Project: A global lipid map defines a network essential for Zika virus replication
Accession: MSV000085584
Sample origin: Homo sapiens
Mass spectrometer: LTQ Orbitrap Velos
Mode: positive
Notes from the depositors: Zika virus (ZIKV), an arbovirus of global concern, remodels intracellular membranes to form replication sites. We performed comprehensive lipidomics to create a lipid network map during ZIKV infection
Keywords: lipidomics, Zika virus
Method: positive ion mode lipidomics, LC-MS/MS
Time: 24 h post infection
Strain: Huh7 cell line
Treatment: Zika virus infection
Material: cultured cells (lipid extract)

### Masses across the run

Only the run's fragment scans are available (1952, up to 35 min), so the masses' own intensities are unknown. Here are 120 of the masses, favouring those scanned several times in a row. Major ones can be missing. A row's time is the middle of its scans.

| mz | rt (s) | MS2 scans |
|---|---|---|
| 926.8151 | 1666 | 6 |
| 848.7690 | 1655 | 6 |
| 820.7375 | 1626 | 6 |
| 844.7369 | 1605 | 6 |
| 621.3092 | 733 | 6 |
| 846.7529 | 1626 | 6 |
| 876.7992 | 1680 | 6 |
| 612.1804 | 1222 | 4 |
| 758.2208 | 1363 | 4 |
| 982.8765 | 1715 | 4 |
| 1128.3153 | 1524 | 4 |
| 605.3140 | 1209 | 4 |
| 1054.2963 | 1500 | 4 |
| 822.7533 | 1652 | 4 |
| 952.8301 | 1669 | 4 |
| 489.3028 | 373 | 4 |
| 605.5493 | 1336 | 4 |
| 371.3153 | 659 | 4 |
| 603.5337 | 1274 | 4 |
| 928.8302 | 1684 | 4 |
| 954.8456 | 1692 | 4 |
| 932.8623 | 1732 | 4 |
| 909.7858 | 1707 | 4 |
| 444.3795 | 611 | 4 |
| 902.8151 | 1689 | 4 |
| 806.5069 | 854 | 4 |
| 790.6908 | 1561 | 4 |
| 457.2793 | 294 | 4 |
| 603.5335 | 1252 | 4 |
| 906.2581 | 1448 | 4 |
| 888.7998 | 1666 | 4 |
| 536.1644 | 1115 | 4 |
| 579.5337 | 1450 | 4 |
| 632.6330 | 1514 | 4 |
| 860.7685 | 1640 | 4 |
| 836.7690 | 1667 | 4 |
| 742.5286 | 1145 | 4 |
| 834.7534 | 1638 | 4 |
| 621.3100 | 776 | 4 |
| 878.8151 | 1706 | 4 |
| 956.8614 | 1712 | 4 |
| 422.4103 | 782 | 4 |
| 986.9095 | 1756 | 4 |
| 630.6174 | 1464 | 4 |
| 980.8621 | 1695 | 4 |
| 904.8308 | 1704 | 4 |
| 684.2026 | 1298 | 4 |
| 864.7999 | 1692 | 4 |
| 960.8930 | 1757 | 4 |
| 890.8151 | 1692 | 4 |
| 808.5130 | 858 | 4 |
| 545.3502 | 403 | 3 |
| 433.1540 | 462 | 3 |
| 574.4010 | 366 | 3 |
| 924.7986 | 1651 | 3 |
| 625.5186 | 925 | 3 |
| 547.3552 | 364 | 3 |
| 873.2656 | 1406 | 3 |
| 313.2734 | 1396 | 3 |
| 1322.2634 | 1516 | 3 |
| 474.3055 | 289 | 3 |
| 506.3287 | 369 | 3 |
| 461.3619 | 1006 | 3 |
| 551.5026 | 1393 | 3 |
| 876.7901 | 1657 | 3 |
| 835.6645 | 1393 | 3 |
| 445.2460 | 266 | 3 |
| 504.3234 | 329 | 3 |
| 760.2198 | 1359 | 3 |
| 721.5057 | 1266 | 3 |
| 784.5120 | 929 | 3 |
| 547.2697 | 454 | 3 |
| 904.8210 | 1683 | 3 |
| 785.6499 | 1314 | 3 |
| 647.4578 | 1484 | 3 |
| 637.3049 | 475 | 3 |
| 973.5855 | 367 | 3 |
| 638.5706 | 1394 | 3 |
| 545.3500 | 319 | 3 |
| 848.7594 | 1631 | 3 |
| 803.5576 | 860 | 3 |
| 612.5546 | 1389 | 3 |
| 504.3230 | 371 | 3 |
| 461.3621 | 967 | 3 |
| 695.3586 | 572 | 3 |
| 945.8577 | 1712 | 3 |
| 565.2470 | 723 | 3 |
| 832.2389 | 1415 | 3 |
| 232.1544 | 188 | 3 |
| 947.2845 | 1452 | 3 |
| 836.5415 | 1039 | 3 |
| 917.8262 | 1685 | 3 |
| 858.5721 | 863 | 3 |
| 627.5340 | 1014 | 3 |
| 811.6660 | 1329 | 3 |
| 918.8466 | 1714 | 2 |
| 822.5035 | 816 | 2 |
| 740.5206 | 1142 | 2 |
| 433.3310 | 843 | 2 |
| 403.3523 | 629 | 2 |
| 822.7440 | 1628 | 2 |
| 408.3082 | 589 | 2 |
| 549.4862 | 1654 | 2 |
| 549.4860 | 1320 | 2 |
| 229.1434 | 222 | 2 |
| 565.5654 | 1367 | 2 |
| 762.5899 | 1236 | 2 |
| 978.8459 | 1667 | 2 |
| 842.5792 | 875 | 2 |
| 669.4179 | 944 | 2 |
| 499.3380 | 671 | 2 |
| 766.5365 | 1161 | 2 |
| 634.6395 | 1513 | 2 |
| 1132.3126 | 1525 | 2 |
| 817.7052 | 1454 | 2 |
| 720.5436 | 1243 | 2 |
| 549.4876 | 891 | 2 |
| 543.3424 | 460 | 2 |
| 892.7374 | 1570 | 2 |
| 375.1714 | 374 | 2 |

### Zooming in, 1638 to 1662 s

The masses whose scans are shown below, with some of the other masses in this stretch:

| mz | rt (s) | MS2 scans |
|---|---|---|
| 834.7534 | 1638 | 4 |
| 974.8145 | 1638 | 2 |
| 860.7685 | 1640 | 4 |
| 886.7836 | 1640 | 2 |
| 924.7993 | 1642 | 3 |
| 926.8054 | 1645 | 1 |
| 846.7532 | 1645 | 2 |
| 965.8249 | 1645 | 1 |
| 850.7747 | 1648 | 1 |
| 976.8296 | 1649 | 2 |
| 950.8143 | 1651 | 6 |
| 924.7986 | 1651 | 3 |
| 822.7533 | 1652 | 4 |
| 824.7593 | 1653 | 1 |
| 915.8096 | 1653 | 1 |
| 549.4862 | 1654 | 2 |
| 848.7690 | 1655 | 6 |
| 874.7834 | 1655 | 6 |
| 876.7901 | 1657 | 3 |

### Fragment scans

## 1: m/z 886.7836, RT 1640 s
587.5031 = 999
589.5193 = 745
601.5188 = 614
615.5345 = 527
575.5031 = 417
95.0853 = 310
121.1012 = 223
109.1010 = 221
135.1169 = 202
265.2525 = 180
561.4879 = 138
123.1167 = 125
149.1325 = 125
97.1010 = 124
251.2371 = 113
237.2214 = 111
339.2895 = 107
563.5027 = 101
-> [M+NH4]+ of TG 53:4, C56H100O6 (rule-based lipid annotation).
Peak formulas, by exact mass: 615.5345: C40H71O4+; 601.5188: C39H69O4+; 589.5193: C38H69O4+; 587.5031: C38H67O4+; 575.5031: C37H67O4+; 563.5027: C36H67O4+; 561.4879: C36H65O4+; 339.2895: C21H39O3+; 265.2525: C18H33O+; 251.2371: C17H31O+; 237.2214: C16H29O+; 149.1325: C11H17+; 135.1169: C10H15+; 123.1167: C9H15+; 121.1012: C9H13+; 109.1010: C8H13+; 97.1010: C7H13+; 95.0853: C7H11+

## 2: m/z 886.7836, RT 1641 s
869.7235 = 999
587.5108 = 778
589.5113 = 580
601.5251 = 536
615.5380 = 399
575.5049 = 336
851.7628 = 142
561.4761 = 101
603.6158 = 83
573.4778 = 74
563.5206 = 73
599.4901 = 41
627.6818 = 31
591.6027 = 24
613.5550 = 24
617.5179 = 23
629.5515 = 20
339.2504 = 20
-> The ion is C56H104NO6+.

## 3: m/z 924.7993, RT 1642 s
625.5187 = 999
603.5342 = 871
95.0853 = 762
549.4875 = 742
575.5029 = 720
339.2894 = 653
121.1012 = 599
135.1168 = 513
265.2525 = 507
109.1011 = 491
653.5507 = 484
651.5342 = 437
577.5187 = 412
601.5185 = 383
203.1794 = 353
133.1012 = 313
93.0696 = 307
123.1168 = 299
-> Lipid: TG 56:6 (C59H102O6, [M+NH4]+).
Peak formulas, by exact mass: 653.5507: C43H73O4+; 651.5342: C43H71O4+; 625.5187: C41H69O4+; 603.5342: C39H71O4+; 601.5185: C39H69O4+; 577.5187: C37H69O4+; 575.5029: C37H67O4+; 549.4875: C35H65O4+; 339.2894: C21H39O3+; 265.2525: C18H33O+; 203.1794: C15H23+; 135.1168: C10H15+; 133.1012: C10H13+; 123.1168: C9H15+; 121.1012: C9H13+; 109.1011: C8H13+; 95.0853: C7H11+; 93.0696: C7H9+

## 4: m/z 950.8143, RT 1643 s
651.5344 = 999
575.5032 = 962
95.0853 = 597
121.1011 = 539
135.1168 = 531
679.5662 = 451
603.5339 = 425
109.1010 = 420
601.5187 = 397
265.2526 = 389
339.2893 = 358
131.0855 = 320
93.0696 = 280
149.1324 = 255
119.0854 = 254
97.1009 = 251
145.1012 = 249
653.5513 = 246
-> Level 3: TG 58:7 | C61H104O6 | [M+NH4]+. Sum composition; the individual chains are not resolved.
Peak formulas, by exact mass: 679.5662: C45H75O4+; 653.5513: C43H73O4+; 651.5344: C43H71O4+; 603.5339: C39H71O4+; 601.5187: C39H69O4+; 575.5032: C37H67O4+; 339.2893: C21H39O3+; 265.2526: C18H33O+; 149.1324: C11H17+; 145.1012: C11H13+; 135.1168: C10H15+; 131.0855: C10H11+; 121.1011: C9H13+; 119.0854: C9H11+; 109.1010: C8H13+; 97.1009: C7H13+; 95.0853: C7H11+; 93.0696: C7H9+

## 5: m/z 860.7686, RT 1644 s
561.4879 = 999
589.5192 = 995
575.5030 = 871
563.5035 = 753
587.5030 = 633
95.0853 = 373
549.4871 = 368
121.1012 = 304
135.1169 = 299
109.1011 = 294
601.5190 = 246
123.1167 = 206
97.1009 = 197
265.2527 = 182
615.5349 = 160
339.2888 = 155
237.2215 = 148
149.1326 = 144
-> Lipid: TG 51:3 (C54H98O6, [M+NH4]+).
Peak formulas, by exact mass: 615.5349: C40H71O4+; 601.5190: C39H69O4+; 589.5192: C38H69O4+; 587.5030: C38H67O4+; 575.5030: C37H67O4+; 563.5035: C36H67O4+; 561.4879: C36H65O4+; 549.4871: C35H65O4+; 339.2888: C21H39O3+; 265.2527: C18H33O+; 237.2215: C16H29O+; 149.1326: C11H17+; 135.1169: C10H15+; 123.1167: C9H15+; 121.1012: C9H13+; 109.1011: C8H13+; 97.1009: C7H13+; 95.0853: C7H11+

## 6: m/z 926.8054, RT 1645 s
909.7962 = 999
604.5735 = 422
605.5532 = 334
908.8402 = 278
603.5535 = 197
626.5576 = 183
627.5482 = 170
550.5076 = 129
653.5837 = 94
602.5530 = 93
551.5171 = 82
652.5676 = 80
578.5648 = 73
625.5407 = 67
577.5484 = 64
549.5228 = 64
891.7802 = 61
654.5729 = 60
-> The ion is C59H106NO6+. What was isolated is the M+2 isotope of that ion.

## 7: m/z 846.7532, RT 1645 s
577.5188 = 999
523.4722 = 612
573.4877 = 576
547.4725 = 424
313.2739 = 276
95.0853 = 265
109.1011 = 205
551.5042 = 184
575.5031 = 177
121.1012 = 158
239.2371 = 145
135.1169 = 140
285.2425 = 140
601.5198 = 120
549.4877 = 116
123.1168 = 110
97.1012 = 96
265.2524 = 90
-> Level 3: TG 50:3 | C53H96O6 | [M+NH4]+.
Peak formulas, by exact mass: 601.5198: C39H69O4+; 577.5188: C37H69O4+; 575.5031: C37H67O4+; 573.4877: C37H65O4+; 551.5042: C35H67O4+; 549.4877: C35H65O4+; 547.4725: C35H63O4+; 523.4722: C33H63O4+; 313.2739: C19H37O3+; 285.2425: C17H33O3+; 265.2524: C18H33O+; 239.2371: C16H31O+; 135.1169: C10H15+; 123.1168: C9H15+; 121.1012: C9H13+; 109.1011: C8H13+; 97.1012: C7H13+; 95.0853: C7H11+

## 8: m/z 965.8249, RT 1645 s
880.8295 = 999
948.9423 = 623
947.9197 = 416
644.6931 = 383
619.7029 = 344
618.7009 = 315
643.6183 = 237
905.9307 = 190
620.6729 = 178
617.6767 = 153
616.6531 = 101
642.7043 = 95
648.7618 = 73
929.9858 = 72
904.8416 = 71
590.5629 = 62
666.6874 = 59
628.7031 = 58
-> Ion formula probably C61H109N2O6+. This ion alone may not settle the call.

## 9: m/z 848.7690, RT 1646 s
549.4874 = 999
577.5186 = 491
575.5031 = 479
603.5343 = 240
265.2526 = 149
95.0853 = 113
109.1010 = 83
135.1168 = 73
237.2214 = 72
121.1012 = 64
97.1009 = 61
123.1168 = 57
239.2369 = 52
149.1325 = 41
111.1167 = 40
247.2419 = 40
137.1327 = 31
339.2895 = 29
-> triacylglycerol; TG 50:2; C53H98O6; [M+NH4]+. Sum composition; the individual chains are not resolved.
Peak formulas, by exact mass: 603.5343: C39H71O4+; 577.5186: C37H69O4+; 575.5031: C37H67O4+; 549.4874: C35H65O4+; 265.2526: C18H33O+; 239.2369: C16H31O+; 237.2214: C16H29O+; 149.1325: C11H17+; 135.1168: C10H15+; 123.1168: C9H15+; 121.1012: C9H13+; 111.1167: C8H15+; 109.1010: C8H13+; 97.1009: C7H13+; 95.0853: C7H11+

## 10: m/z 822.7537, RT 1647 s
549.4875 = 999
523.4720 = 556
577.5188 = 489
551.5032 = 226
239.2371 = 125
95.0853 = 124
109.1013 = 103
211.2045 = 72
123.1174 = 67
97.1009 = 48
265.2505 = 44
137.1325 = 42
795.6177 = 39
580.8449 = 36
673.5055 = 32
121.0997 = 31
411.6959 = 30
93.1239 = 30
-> [M+NH4]+ of TG 48:1, C51H96O6 (rule-based lipid annotation). Sum composition; the individual chains are not resolved.
Peak formulas, by exact mass: 577.5188: C37H69O4+; 551.5032: C35H67O4+; 549.4875: C35H65O4+; 523.4720: C33H63O4+; 239.2371: C16H31O+; 137.1325: C10H17+; 123.1174: C9H15+; 109.1013: C8H13+; 97.1009: C7H13+; 95.0853: C7H11+

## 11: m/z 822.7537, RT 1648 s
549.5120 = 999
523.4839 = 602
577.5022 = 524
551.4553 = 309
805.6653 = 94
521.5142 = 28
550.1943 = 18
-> Ion formula probably C51H100NO6+.
Peak formulas, by exact mass: 551.4553: C33H61NO5+•

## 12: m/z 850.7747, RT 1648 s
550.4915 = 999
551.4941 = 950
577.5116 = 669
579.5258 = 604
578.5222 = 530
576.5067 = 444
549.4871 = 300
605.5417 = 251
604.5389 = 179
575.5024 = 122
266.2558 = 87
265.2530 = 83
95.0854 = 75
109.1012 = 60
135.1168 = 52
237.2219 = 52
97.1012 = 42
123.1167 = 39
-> The ion is C53H102NO6+. What was isolated is the M+2 isotope of that ion.

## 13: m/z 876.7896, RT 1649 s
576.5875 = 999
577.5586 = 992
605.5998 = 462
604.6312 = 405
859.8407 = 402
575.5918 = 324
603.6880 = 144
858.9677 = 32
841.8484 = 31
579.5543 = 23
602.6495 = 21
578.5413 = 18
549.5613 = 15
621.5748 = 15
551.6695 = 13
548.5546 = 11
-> Ion formula probably C55H104NO6+. What was isolated is the M+2 isotope of that ion.

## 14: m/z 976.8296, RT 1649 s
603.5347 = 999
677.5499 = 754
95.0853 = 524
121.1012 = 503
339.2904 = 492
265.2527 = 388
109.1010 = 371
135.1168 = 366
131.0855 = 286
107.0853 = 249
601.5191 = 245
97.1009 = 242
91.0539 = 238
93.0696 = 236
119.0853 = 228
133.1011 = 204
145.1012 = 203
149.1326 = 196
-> Level 3: TG 60:8 | C63H106O6 | [M+NH4]+. Sum composition; the individual chains are not resolved.
Peak formulas, by exact mass: 677.5499: C45H73O4+; 603.5347: C39H71O4+; 601.5191: C39H69O4+; 339.2904: C21H39O3+; 265.2527: C18H33O+; 149.1326: C11H17+; 145.1012: C11H13+; 135.1168: C10H15+; 133.1011: C10H13+; 131.0855: C10H11+; 121.1012: C9H13+; 119.0853: C9H11+; 109.1010: C8H13+; 107.0853: C8H11+; 97.1009: C7H13+; 95.0853: C7H11+; 93.0696: C7H9+; 91.0539: C7H7+

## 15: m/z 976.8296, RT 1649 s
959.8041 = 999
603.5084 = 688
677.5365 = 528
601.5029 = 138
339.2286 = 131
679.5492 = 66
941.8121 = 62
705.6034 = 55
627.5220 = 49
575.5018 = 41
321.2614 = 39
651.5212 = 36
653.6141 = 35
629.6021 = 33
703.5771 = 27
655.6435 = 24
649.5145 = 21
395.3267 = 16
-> Ion formula probably C63H110NO6+. Likely class: Glycerolipids.
Peak formulas, by exact mass: 959.8041: C63H107O6+ (NH3 lost); 705.6034: C44H81O6+; 677.5365: C44H71NO4+•; 575.5018: C37H67O4+

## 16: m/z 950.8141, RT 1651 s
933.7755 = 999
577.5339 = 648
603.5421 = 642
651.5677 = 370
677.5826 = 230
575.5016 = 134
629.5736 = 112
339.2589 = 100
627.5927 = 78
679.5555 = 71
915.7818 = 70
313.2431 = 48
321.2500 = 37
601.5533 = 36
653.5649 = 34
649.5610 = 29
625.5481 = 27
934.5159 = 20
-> The ion is C61H108NO6+.

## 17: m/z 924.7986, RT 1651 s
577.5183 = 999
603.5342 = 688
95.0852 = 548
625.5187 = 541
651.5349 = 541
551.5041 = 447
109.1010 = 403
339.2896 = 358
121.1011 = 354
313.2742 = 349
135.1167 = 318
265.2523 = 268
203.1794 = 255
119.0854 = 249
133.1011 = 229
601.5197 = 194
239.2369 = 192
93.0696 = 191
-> Lipid: TG 56:6 (C59H102O6, [M+NH4]+).
Peak formulas, by exact mass: 651.5349: C43H71O4+; 625.5187: C41H69O4+; 603.5342: C39H71O4+; 601.5197: C39H69O4+; 577.5183: C37H69O4+; 551.5041: C35H67O4+; 339.2896: C21H39O3+; 313.2742: C19H37O3+; 265.2523: C18H33O+; 239.2369: C16H31O+; 203.1794: C15H23+; 135.1167: C10H15+; 133.1011: C10H13+; 121.1011: C9H13+; 119.0854: C9H11+; 109.1010: C8H13+; 95.0852: C7H11+; 93.0696: C7H9+

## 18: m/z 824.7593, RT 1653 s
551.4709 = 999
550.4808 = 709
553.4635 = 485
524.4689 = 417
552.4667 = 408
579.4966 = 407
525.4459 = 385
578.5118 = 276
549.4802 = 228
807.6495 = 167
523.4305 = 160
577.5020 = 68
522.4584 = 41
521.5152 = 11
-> Ion formula probably C51H100NO6+. What was isolated is the M+2 isotope of that ion.

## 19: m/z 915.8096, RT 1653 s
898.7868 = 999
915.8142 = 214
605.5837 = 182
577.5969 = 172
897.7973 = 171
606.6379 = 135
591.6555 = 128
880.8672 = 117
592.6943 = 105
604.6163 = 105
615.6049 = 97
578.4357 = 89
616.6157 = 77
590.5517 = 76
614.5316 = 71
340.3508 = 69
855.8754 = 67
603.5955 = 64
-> Ion formula probably C57H107N2O6+. This ion alone may not settle the call.
Peak formulas, by exact mass: 915.8142: precursor; 898.7868: C57H104NO6+ (NH3 lost); 591.6555: C40H83N2+; 590.5517: C38H72NO3+

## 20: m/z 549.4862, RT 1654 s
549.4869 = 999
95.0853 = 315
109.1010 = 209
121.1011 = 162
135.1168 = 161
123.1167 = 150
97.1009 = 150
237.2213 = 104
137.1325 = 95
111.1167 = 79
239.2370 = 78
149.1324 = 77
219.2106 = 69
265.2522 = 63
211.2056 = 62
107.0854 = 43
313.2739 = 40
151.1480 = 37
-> The ion is C35H65O4+. Likely class: Glycerolipids.
Peak formulas, by exact mass: 549.4869: precursor; 313.2739: C19H37O3+; 265.2522: C18H33O+; 239.2370: C16H31O+; 237.2213: C16H29O+; 219.2106: C16H27+; 211.2056: C14H27O+; 151.1480: C11H19+; 149.1324: C11H17+; 137.1325: C10H17+; 135.1168: C10H15+; 123.1167: C9H15+; 121.1011: C9H13+; 111.1167: C8H15+; 109.1010: C8H13+; 107.0854: C8H11+; 97.1009: C7H13+; 95.0853: C7H11+

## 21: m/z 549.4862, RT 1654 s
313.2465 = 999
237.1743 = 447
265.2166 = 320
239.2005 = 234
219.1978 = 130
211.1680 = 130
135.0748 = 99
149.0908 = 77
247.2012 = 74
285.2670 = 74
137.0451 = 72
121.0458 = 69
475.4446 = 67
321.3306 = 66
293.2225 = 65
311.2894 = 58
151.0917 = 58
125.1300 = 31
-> The ion is C35H65O4+. This scan alone may not settle the call.

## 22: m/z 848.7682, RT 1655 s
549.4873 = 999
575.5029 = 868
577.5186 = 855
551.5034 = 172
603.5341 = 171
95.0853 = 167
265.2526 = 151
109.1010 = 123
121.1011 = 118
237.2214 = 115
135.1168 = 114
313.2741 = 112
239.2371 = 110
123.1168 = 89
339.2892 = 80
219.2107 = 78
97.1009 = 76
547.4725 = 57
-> Lipid: TG 50:2 (C53H98O6, [M+NH4]+).
Peak formulas, by exact mass: 603.5341: C39H71O4+; 577.5186: C37H69O4+; 575.5029: C37H67O4+; 551.5034: C35H67O4+; 549.4873: C35H65O4+; 547.4725: C35H63O4+; 339.2892: C21H39O3+; 313.2741: C19H37O3+; 265.2526: C18H33O+; 239.2371: C16H31O+; 237.2214: C16H29O+; 219.2107: C16H27+; 135.1168: C10H15+; 123.1168: C9H15+; 121.1011: C9H13+; 109.1010: C8H13+; 97.1009: C7H13+; 95.0853: C7H11+

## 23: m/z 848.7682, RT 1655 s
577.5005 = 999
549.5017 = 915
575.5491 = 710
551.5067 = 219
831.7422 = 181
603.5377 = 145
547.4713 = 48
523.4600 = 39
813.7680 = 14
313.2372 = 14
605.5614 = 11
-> [M+NH4]+ of TG 50:2, C53H98O6 (rule-based lipid annotation).
Peak formulas, by exact mass: 831.7422: C53H99O6+ (NH3 lost); 547.4713: C35H63O4+

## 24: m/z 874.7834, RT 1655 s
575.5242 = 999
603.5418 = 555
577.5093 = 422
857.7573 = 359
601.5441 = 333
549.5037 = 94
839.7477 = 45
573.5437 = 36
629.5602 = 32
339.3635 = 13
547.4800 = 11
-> The ion is C55H104NO6+. Likely class: Glycerolipids.
Peak formulas, by exact mass: 857.7573: C55H101O6+ (NH3 lost); 839.7477: C55H99O5+ (H2O + NH3 lost); 601.5441: C39H71NO3+•; 575.5242: C34H71O6+

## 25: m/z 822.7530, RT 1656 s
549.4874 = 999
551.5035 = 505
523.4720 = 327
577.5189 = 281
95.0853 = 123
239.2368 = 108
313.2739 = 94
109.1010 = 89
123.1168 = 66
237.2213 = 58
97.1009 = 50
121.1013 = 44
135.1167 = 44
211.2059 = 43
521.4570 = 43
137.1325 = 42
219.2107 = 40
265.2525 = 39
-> Level 3: TG 48:1 | C51H96O6 | [M+NH4]+.
Peak formulas, by exact mass: 577.5189: C37H69O4+; 551.5035: C35H67O4+; 549.4874: C35H65O4+; 523.4720: C33H63O4+; 521.4570: C33H61O4+; 313.2739: C19H37O3+; 239.2368: C16H31O+; 237.2213: C16H29O+; 219.2107: C16H27+; 211.2059: C14H27O+; 137.1325: C10H17+; 135.1167: C10H15+; 123.1168: C9H15+; 121.1013: C9H13+; 109.1010: C8H13+; 97.1009: C7H13+; 95.0853: C7H11+

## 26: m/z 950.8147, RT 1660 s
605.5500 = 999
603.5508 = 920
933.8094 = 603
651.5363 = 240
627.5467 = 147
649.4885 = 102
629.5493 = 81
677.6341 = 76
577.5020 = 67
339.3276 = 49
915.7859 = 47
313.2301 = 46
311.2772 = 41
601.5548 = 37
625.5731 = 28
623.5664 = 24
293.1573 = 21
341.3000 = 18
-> Ion formula probably C61H108NO6+.
Peak formulas, by exact mass: 651.5363: C43H71O4+; 629.5493: C41H73O4+; 605.5500: C39H73O4+; 603.5508: C43H71O+

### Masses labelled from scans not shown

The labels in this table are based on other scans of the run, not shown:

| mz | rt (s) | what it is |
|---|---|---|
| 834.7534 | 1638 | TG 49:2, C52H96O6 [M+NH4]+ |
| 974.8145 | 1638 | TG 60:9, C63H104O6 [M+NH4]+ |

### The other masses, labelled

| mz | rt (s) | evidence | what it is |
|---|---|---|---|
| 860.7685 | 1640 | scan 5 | TG 51:3, C54H98O6 [M+NH4]+ |
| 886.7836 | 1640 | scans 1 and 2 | TG 53:4, C56H100O6 [M+NH4]+ |
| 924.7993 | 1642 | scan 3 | TG 56:6, C59H102O6 [M+NH4]+ |
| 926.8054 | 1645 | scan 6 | perhaps an isotope peak of C59H106NO6+ |
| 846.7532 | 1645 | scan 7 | TG 50:3, C53H96O6 [M+NH4]+ |
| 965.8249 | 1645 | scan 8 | tentatively C61H109N2O6+ |
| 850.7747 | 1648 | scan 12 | perhaps an isotope peak of C53H102NO6+ |
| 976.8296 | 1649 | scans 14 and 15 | TG 60:8, C63H106O6 [M+NH4]+ |
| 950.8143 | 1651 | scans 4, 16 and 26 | TG 58:7, C61H104O6 [M+NH4]+ |
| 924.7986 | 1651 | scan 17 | TG 56:6, C59H102O6 [M+NH4]+ |
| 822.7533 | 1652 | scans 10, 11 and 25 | TG 48:1, C51H96O6 [M+NH4]+ |
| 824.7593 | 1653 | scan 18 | perhaps an isotope peak of C51H100NO6+ |
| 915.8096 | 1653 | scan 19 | tentatively C57H107N2O6+ |
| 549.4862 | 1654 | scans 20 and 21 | C35H65O4+ |
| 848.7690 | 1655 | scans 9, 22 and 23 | TG 50:2, C53H98O6 [M+NH4]+ |
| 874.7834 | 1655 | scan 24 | C55H104NO6+ |
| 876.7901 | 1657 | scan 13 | perhaps an isotope peak of C55H104NO6+ |